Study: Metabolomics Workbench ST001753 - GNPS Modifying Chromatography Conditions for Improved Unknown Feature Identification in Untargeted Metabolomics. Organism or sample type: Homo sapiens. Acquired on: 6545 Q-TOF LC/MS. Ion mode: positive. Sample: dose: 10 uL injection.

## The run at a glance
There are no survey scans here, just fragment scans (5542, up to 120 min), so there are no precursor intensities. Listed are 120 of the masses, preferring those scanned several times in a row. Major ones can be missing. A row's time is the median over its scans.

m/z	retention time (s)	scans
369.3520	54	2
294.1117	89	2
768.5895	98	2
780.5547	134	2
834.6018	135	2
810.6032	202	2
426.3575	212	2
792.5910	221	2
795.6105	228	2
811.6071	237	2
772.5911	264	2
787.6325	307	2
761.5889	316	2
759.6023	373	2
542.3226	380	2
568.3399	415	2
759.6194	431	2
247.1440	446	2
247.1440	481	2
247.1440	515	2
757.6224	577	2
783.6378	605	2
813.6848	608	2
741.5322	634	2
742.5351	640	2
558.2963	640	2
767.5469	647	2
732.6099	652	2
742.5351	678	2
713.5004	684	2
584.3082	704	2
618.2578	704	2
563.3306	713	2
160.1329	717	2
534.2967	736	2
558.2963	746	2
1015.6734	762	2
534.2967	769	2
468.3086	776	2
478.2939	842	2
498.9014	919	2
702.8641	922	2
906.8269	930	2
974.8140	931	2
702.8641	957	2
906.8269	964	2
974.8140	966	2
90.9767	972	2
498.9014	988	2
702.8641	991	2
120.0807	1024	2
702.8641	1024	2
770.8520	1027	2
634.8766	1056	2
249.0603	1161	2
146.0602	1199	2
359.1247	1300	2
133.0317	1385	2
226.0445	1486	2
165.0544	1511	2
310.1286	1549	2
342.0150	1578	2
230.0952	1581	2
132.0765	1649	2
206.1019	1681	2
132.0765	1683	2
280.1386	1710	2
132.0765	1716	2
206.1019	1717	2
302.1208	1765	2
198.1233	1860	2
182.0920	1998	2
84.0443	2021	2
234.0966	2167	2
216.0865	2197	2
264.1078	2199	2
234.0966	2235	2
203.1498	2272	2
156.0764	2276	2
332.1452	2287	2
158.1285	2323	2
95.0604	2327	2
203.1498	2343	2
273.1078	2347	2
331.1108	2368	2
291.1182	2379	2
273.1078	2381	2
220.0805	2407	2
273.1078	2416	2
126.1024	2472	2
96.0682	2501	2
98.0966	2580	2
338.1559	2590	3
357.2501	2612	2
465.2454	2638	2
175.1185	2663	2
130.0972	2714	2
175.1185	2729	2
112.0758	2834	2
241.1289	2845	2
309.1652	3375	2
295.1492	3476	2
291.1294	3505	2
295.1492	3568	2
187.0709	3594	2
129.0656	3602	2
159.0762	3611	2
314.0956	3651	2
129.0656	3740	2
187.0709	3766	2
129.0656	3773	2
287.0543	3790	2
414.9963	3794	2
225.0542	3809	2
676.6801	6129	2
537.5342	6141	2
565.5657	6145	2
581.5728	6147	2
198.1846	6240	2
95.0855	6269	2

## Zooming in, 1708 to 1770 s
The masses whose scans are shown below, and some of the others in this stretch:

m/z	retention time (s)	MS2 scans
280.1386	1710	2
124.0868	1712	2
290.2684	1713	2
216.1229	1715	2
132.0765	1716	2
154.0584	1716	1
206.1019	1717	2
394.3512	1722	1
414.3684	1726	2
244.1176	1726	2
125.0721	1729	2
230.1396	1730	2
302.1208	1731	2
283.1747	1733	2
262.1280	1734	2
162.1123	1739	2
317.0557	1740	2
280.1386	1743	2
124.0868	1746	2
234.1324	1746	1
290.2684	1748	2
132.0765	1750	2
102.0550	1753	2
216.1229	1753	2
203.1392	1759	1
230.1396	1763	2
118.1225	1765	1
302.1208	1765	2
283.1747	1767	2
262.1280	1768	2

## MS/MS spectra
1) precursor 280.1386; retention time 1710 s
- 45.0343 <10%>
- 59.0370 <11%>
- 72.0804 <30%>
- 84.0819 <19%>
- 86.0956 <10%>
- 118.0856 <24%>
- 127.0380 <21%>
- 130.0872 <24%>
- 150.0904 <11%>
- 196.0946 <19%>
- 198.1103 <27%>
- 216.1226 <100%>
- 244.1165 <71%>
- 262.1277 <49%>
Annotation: Fragments: 262.1277 C11H20NO6+, 244.1165 C11H18NO5+, 216.1226 C10H18NO4+, 130.0872 C6H12NO2+, 118.0856 C5H12NO2+, 72.0804 C4H10N+. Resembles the [M+H]+ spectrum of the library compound (CC(C)(C)C(N)C(=O)OCC(=O)C(O)C(O)C(O)CO, m/z 294.1547); the precursor differs by -CH2. (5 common, 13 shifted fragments) So [M+H]+ of C11H21NO7. The link is tentative.

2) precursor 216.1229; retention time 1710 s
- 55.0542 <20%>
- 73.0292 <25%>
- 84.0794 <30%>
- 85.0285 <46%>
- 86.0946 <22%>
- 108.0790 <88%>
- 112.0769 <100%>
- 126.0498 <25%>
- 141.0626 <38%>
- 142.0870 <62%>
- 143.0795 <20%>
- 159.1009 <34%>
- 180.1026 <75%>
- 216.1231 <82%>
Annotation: Losses from the precursor: 2 H2O to 180.1026. Fragments: 180.1026 C10H14NO2+, 159.1009 C8H15O3+, 142.0870 C7H12NO2+, 112.0769 C6H10NO+, 85.0285 C4H5O2+, 84.0794 C5H10N+. C10H18NO4+; most likely C10H17NO4 as [M+H]+. No structure assigned.

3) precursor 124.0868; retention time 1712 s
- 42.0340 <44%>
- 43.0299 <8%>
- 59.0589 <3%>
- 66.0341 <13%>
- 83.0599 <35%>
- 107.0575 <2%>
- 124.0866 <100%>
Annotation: Fragments: 83.0599 C4H7N2+, 66.0341 C4H4N+, 42.0340 C2H4N+. Ion formula C6H10N3+; adduct and structure open.

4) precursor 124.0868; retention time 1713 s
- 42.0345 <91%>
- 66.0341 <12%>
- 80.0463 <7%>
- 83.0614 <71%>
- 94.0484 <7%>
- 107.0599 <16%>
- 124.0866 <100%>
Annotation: Assigned ions: 107.0599 C6H7N2+, 83.0614 C4H7N2+, 66.0341 C4H4N+, 42.0345 C2H4N+. Ion formula C6H10N3+; adduct and structure open.

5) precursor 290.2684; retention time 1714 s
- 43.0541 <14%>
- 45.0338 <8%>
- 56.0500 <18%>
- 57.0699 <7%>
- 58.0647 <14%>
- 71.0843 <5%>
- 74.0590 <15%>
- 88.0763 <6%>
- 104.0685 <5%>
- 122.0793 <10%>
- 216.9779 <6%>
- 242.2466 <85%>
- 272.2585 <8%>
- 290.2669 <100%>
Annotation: Fragments: 242.2466 C15H32NO+, 56.0500 C3H6N+. Tentatively N,N-bis(2-hydroxyethyl)dodecan-1-amine oxide, CCCCCCCCCCCC[N+]([O-])(CCO)CCO or a related isomer (C16H35NO3, [M+H]+).
Ranked candidates for C16H35NO3 [M+H]+:
N,N-bis(2-hydroxyethyl)dodecan-1-amine oxide, CCCCCCCCCCCC[N+]([O-])(CCO)CCO (39%)
not listed (61%)

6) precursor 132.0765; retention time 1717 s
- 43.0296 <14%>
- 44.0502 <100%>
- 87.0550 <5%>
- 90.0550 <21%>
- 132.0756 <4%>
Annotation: Assigned product ions: 90.0550 C3H8NO2+, 44.0502 C2H6N+. C4H9N3O2, seen as [M+H]+; assigned to Creatine, CN(CC(=O)O)C(=N)N.
Ranked candidates for C4H9N3O2 [M+H]+:
Creatine, CN(CC(=O)O)C(=N)N (91%)
not listed (9%)

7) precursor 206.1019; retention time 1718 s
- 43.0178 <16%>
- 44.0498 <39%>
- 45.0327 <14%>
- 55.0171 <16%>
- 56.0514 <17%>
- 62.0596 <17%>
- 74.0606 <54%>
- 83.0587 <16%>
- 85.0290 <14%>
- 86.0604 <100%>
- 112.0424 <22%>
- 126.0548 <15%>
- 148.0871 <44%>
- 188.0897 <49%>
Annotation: Fragments: 86.0604 C4H8NO+, 74.0606 C3H8NO+, 44.0498 C2H6N+. Ion formula C8H16NO5+; adduct and structure open.

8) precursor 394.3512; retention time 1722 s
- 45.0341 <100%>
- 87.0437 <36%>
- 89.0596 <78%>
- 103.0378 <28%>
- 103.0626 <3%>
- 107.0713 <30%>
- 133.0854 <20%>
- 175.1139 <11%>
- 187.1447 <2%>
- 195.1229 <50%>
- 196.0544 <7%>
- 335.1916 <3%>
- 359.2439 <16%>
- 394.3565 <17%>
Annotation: Tentative composition C21H48NO5+. This spectrum alone may not be enough to confirm it.

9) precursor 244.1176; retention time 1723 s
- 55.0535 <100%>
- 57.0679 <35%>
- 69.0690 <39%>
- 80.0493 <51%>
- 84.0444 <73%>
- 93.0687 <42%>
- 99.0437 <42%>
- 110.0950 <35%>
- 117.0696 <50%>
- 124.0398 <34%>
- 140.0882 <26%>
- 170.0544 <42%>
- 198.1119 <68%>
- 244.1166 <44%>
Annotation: Losses from the precursor: CH2O2 to 198.1119. Assigned product ions: 198.1119 C10H16NO3+, 117.0696 C9H9+, 99.0437 C5H7O2+, 84.0444 C4H6NO+, 80.0493 C5H6N+, 55.0535 C4H7+. C11H18NO5+; most likely C11H17NO5 as [M+H]+. No structure assigned.

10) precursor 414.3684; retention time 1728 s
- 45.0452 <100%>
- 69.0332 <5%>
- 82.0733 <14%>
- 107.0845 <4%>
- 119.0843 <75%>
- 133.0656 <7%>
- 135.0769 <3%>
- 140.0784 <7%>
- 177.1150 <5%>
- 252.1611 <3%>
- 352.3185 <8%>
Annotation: Ranked ion formulas (unconfirmed): C23H48N3O3+ 0.66. Top candidate: [M+H]+ of C23H47N3O3. Under C23H48N3O3+: fragment formulas: 352.3185 C22H42NO2+, 119.0843 C9H11+. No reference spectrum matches.

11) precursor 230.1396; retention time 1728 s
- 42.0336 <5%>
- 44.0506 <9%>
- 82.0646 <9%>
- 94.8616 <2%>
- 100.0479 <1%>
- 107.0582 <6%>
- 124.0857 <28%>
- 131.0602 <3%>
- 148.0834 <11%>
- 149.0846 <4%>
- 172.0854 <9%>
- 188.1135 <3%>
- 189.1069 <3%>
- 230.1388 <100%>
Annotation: Fragments: 172.0854 C10H10N3+, 124.0857 C6H10N3+. Ion formula C12H16N5+; adduct and structure open. Likely class: Diazines.

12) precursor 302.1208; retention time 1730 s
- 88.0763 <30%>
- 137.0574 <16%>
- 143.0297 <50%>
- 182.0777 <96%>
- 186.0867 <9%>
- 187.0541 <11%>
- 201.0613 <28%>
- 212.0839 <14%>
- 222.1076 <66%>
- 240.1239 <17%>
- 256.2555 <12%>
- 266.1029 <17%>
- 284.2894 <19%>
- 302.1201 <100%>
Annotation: Fragment formulas: 182.0777 C7H13NNaO3+, 137.0574 C6H10NaO2+, 88.0763 C4H10NO+. C11H21NNaO7+; most likely C11H21NO7 as [M+Na]+. No structure assigned.

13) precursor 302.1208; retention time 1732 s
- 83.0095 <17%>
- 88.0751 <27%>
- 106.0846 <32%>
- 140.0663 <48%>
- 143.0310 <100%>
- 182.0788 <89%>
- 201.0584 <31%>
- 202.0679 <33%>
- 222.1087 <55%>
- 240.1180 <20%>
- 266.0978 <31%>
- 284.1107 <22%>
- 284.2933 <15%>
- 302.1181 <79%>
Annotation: Assigned ions: 222.1087 C10H17NNaO3+, 182.0788 C7H13NNaO3+, 143.0310 C4H8NaO4+. C11H21NNaO7+; most likely C11H21NO7 as [M+Na]+. No structure assigned.
Ranked candidates for C11H21NO7 [M+Na]+:
CC(C)C(NC(C=O)C(O)C(O)C(O)CO)C(=O)O (13%)
N-(1-deoxy-fructopyranos-1-yl)-valine betaine, CC(C)C(NCC1(O)OCC(O)C(O)C1O)C(=O)O (5%)
not listed (82%)

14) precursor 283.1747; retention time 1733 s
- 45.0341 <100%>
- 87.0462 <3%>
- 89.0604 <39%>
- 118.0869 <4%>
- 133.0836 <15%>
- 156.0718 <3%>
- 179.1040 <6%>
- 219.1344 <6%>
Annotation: Fragments: 89.0604 C4H9O2+, 45.0341 C2H5O+. [M+H]+ of C12H26O7; best candidate, uncertain: Hexaethylene glycol, OCCOCCOCCOCCOCCOCCO.
Ranked candidates for C12H26O7 [M+H]+:
Hexaethylene glycol, OCCOCCOCCOCCOCCOCCO (68%)
not listed (32%)

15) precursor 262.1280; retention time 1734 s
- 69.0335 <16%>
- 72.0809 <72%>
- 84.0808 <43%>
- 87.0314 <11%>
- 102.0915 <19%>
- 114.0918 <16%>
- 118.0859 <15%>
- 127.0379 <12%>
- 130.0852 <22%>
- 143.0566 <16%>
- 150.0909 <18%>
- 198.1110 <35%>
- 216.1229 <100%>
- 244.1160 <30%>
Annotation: Peaks explained: 216.1229 C10H18NO4+, 72.0809 C4H10N+. Ion formula C11H20NO6+; adduct and structure open.
Ranked candidates for C11H21NO7 [M+H-H2O]+:
N-(1-Deoxy-1-fructosyl)valine, CC(C)C(NCC1(O)OC(CO)C(O)C1O)C(=O)O (15%)
CC(C)C(NCC(=O)C(O)C(O)C(O)CO)C(=O)O (10%)
N-(1-deoxy-fructopyranos-1-yl)-valine betaine, CC(C)C(NCC1(O)OCC(O)C(O)C1O)C(=O)O (4%)
not listed (71%)

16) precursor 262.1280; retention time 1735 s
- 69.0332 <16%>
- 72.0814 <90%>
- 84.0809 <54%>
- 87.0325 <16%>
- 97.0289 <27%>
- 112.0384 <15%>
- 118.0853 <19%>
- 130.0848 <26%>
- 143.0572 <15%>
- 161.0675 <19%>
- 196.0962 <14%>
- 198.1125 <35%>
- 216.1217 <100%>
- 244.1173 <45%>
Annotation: Peaks explained: 216.1217 C10H18NO4+, 84.0809 C5H10N+, 72.0814 C4H10N+. Ion formula C11H20NO6+; adduct and structure open. Likely class: Carboxylic acids and derivatives.
Ranked candidates for C11H21NO7 [M+H-H2O]+:
N-(1-Deoxy-1-fructosyl)valine, CC(C)C(NCC1(O)OC(CO)C(O)C1O)C(=O)O (15%)
CC(C)C(NCC(=O)C(O)C(O)C(O)CO)C(=O)O (10%)
N-(1-deoxy-fructopyranos-1-yl)-valine betaine, CC(C)C(NCC1(O)OCC(O)C(O)C1O)C(=O)O (4%)
not listed (71%)

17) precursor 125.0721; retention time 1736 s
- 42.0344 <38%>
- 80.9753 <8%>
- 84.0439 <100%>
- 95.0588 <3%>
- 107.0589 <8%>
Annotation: Assigned product ions: 84.0439 C4H6NO+, 42.0344 C2H4N+. Ion formula C6H9N2O+; adduct and structure open.

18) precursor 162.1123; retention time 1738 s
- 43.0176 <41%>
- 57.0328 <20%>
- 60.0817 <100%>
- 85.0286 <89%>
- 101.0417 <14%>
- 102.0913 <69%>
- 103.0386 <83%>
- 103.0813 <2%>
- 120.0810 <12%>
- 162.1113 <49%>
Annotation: Fragments: 85.0286 C4H5O2+, 60.0817 C3H10N+. Ion formula C7H16NO3+; adduct and structure open.

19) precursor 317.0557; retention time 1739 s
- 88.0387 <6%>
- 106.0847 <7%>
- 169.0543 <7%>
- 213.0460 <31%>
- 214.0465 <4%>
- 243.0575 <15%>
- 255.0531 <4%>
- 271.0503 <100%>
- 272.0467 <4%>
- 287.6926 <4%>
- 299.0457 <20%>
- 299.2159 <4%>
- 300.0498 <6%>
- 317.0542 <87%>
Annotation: Losses from the precursor: H2O to 299.0457, CH2O2 to 271.0503. Small ions: 88.0387 C3H6NO2+. Ranked ion formulas (unconfirmed): C10H13N4O6S+ 0.17. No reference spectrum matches.

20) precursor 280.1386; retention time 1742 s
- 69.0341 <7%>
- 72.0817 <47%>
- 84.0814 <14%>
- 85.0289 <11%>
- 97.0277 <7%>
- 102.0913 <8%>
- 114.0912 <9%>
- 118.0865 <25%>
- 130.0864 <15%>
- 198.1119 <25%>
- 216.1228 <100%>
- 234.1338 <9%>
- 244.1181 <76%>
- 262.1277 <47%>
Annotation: Assigned ions: 262.1277 C11H20NO6+, 244.1181 C11H18NO5+, 216.1228 C10H18NO4+, 198.1119 C10H16NO3+, 118.0865 C5H12NO2+, 72.0817 C4H10N+. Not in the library, but it fragments like a known compound (CC(C)(C)C(N)C(=O)OCC(=O)C(O)C(O)C(O)CO) offset by -14.0157 = -CH2. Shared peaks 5, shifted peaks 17. So [M+H]+ of C11H21NO7. Most simply one CH2 fewer (demethylated form or lower homolog), position undetermined. Treat the relationship as a lead only.

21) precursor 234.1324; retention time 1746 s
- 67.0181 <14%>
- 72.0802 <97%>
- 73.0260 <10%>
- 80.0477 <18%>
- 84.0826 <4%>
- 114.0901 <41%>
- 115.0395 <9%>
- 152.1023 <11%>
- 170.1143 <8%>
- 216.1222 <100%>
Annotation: Assigned product ions: 216.1222 C10H18NO4+, 114.0901 C6H12NO+, 72.0802 C4H10N+, 67.0181 C4H3O+. C10H20NO5+; most likely C10H19NO5 as [M+H]+. No structure assigned.
Ranked candidates for C10H19NO5 [M+H]+:
2-(hydroxymethyl)-6-pyrrolidin-1-yloxane-3,4,5-triol, OCC1OC(N2CCCC2)C(O)C(O)C1O (15%)
OCC1OC(O)C(N2CCCC2)C(O)C1O (in silico) (13%)
3,4,5,6-tetrahydroxy-2-pyrrolidin-1-ylhexanal, O=CC(C(O)C(O)C(O)CO)N1CCCC1 (4%)
not listed (68%)

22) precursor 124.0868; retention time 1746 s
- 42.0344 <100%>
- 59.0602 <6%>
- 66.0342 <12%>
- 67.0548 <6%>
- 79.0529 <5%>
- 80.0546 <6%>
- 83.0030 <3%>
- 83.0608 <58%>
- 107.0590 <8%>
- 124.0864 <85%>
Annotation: Assigned product ions: 107.0590 C6H7N2+, 83.0608 C4H7N2+, 66.0342 C4H4N+, 42.0344 C2H4N+. Ion formula C6H10N3+; adduct and structure open.

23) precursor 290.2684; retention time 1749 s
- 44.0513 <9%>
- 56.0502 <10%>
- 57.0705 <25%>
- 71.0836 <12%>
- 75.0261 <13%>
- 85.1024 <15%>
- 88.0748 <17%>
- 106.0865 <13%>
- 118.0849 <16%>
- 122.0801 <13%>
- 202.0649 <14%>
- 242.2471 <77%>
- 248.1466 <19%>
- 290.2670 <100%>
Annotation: Fragment formulas: 242.2471 C15H32NO+, 118.0849 C5H12NO2+, 106.0865 C4H12NO2+, 88.0748 C4H10NO+, 85.1024 C6H13+, 57.0705 C4H9+. Tentative composition C16H36NO3+.

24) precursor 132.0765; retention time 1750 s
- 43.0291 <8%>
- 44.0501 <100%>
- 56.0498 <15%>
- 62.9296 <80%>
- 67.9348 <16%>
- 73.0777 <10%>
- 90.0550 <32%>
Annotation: Assigned ions: 90.0550 C3H8NO2+, 56.0498 C3H6N+, 44.0501 C2H6N+. Tentatively Creatine, CN(CC(=O)O)C(=N)N or a related isomer (C4H9N3O2, [M+H]+).
Ranked candidates for C4H9N3O2 [M+H]+:
Creatine, CN(CC(=O)O)C(=N)N (44%)
2-carbamimidamidopropanoic acid, CC(NC(=N)N)C(=O)O (4%)
not listed (52%)

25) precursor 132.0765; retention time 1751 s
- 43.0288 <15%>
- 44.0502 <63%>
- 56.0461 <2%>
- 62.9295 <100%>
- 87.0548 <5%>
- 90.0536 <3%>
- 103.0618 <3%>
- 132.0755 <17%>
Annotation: Ion formula C4H10N3O2+; adduct and structure open. This scan alone may not settle the call. Some main peaks are unassigned, so the spectrum may be mixed.

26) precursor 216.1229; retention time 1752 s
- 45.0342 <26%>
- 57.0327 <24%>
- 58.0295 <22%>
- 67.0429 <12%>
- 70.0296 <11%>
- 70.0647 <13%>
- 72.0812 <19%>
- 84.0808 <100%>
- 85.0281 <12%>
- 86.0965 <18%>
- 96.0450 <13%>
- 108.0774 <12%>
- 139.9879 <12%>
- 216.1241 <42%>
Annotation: Losses from the precursor: C5H8O4 to 84.0808, C6H10O4 to 70.0647. Fragments: 84.0808 C5H10N+, 58.0295 C2H4NO+, 57.0327 C3H5O+, 45.0342 C2H5O+. C10H18NO4+; most likely C10H17NO4 as [M+H]+. No structure assigned.

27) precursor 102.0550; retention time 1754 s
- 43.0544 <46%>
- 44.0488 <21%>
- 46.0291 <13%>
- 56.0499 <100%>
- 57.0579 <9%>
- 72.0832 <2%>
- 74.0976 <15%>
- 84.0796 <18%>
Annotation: Assigned product ions: 56.0499 C3H6N+, 46.0291 CH4NO+, 44.0488 C2H6N+, 43.0544 C3H7+. C4H8NO2+; most likely C4H7NO2 as [M+H]+. No structure assigned. Likely class: Carboxylic acids and derivatives.

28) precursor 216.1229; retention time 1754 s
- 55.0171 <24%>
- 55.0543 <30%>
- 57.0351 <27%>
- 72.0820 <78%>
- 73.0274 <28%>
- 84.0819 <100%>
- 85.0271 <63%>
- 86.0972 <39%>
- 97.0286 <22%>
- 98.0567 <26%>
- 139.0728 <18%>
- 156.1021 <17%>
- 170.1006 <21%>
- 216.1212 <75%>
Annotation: Fragment formulas: 84.0819 C5H10N+, 72.0820 C4H10N+. Ion formula C10H18NO4+; adduct and structure open.

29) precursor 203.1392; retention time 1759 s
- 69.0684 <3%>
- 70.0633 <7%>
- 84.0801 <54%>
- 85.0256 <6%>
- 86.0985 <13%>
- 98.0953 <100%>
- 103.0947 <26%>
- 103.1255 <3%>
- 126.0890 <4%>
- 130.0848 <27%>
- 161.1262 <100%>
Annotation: C9H19N2O3+; most likely C9H18N2O3 as [M+H]+. No structure assigned. Likely class: Carboxylic acids and derivatives. This scan alone may not settle the call.
Ranked candidates for C9H18N2O3 [M+H]+:
N2-acetyl,N6-methyllysine, CNCCCCC(NC(C)=O)C(=O)O (33%)
2-[acetyl(methyl)amino]-6-aminohexanoic acid, CC(=O)N(C)C(CCCCN)C(=O)O (3%)
not listed (64%)

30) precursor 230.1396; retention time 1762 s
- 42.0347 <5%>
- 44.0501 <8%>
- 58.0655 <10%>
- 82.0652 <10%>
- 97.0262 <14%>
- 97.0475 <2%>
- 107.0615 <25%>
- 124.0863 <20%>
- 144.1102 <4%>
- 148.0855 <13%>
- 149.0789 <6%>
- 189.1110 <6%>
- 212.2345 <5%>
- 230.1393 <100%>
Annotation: Fragment formulas: 148.0855 C8H10N3+, 124.0863 C6H10N3+, 107.0615 C6H7N2+, 58.0655 C3H8N+. Ion formula C12H16N5+; adduct and structure open. Likely class: Diazines.

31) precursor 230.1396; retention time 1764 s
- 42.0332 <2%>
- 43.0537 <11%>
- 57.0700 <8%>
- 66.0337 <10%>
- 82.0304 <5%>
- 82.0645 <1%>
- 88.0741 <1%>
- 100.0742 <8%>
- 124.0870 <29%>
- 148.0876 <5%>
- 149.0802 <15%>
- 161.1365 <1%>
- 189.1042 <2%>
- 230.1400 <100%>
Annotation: Fragment formulas: 124.0870 C6H10N3+, 66.0337 C4H4N+, 43.0537 C3H7+. Tentative composition C12H16N5+.

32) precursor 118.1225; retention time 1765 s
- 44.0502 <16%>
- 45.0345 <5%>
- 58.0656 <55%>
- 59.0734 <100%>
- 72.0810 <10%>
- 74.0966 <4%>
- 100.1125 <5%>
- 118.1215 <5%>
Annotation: Losses from the precursor: C2H6O to 72.0810. Assigned ions: 58.0656 C3H8N+, 44.0502 C2H6N+. Likely N,N-Diethylethanolamine, CCN(CC)CCO (C6H15NO, [M+H]+).
Ranked candidates for C6H15NO [M+H]+:
N,N-Diethylethanolamine, CCN(CC)CCO (80%)
not listed (20%)

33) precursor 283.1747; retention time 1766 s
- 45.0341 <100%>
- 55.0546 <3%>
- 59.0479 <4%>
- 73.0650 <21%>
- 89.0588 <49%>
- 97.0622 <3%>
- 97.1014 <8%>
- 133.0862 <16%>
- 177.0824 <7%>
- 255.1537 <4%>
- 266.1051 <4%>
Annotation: Fragment formulas: 133.0862 C6H13O3+, 97.1014 C7H13+, 89.0588 C4H9O2+, 73.0650 C4H9O+, 59.0479 C3H7O+, 45.0341 C2H5O+. [M+H]+ of C12H26O7; best candidate, uncertain: Hexaethylene glycol, OCCOCCOCCOCCOCCOCCO.
Ranked candidates for C12H26O7 [M+H]+:
Hexaethylene glycol, OCCOCCOCCOCCOCCOCCO (68%)
not listed (32%)

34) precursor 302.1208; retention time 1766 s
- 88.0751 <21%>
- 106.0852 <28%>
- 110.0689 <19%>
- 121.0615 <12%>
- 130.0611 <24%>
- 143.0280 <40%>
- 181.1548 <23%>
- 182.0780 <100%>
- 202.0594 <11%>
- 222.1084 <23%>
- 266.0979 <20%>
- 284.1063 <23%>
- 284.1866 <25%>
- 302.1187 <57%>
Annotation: Fragments: 222.1084 C10H17NNaO3+, 182.0780 C7H13NNaO3+, 106.0852 C4H12NO2+, 88.0751 C4H10NO+. Ion formula C11H21NNaO7+; adduct and structure open.

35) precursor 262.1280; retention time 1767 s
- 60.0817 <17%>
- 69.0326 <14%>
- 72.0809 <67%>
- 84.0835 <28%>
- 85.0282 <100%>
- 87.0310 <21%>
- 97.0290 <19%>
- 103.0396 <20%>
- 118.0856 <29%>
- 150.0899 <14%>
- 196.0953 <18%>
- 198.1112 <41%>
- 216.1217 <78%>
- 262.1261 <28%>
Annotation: Assigned product ions: 216.1217 C10H18NO4+, 198.1112 C10H16NO3+, 85.0282 C4H5O2+, 72.0809 C4H10N+. Level 3: CAR 4:1;O2 | C11H19NO6 | [M+H]+.

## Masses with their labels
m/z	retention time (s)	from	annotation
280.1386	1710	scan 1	probably C11H21NO7 [M+H]+
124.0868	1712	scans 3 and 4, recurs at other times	C6H10N3+ (perhaps background, or a peak's tail)
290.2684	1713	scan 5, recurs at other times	tentatively N,N-bis(2-hydroxyethyl)dodecan-1-amine oxide or an isomer, C16H35NO3 [M+H]+, usually a lab contaminant (perhaps background, or a peak's tail)
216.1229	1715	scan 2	probably C10H17NO4 [M+H]+
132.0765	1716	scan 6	Creatine, C4H9N3O2 [M+H]+
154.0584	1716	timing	probably [M+Na]+ of the molecule that gives 132.0765 (Creatine)
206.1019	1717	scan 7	C8H16NO5+
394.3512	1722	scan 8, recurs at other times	tentatively C21H48NO5+ (perhaps background, or a peak's tail)
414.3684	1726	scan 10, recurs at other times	unlabelled (perhaps background, or a peak's tail)
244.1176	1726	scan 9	probably C11H17NO5 [M+H]+
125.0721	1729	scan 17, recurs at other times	C6H9N2O+ (perhaps background, or a peak's tail)
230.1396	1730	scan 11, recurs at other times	C12H16N5+ (perhaps background, or a peak's tail)
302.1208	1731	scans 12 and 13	probably C11H21NO7 [M+Na]+
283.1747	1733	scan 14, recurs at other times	tentatively Hexaethylene glycol, C12H26O7 [M+H]+, usually a lab contaminant (perhaps background, or a peak's tail)
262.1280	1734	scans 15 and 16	C11H20NO6+
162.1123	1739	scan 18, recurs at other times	C7H16NO3+ (perhaps background, or a peak's tail)
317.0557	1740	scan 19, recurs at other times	unlabelled (perhaps background, or a peak's tail)
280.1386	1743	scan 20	probably C11H21NO7 [M+H]+
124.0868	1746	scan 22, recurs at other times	C6H10N3+ (perhaps background, or a peak's tail)
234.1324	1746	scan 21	probably C10H19NO5 [M+H]+
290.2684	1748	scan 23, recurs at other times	tentatively C16H36NO3+ (perhaps background, or a peak's tail)
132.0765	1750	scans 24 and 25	tentatively Creatine or an isomer, C4H9N3O2 [M+H]+
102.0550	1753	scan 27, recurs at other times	probably C4H7NO2 [M+H]+ (perhaps background, or a peak's tail)
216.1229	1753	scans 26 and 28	probably C10H17NO4 [M+H]+
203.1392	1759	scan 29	probably C9H18N2O3 [M+H]+
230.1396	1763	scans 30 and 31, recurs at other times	C12H16N5+ (perhaps background, or a peak's tail)
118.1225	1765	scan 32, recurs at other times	likely N,N-Diethylethanolamine, C6H15NO [M+H]+, usually a lab contaminant (perhaps background, or a peak's tail)
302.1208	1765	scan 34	C11H21NNaO7+
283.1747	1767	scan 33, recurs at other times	tentatively Hexaethylene glycol, C12H26O7 [M+H]+, usually a lab contaminant (perhaps background, or a peak's tail)
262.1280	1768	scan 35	CAR 4:1;O2, C11H19NO6 [M+H]+

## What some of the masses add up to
- At 1716 s, 2 masses probably come from one molecule, Creatine (C4H9N3O2): 132.0765 [M+H]+ and 154.0584 [M+Na]+.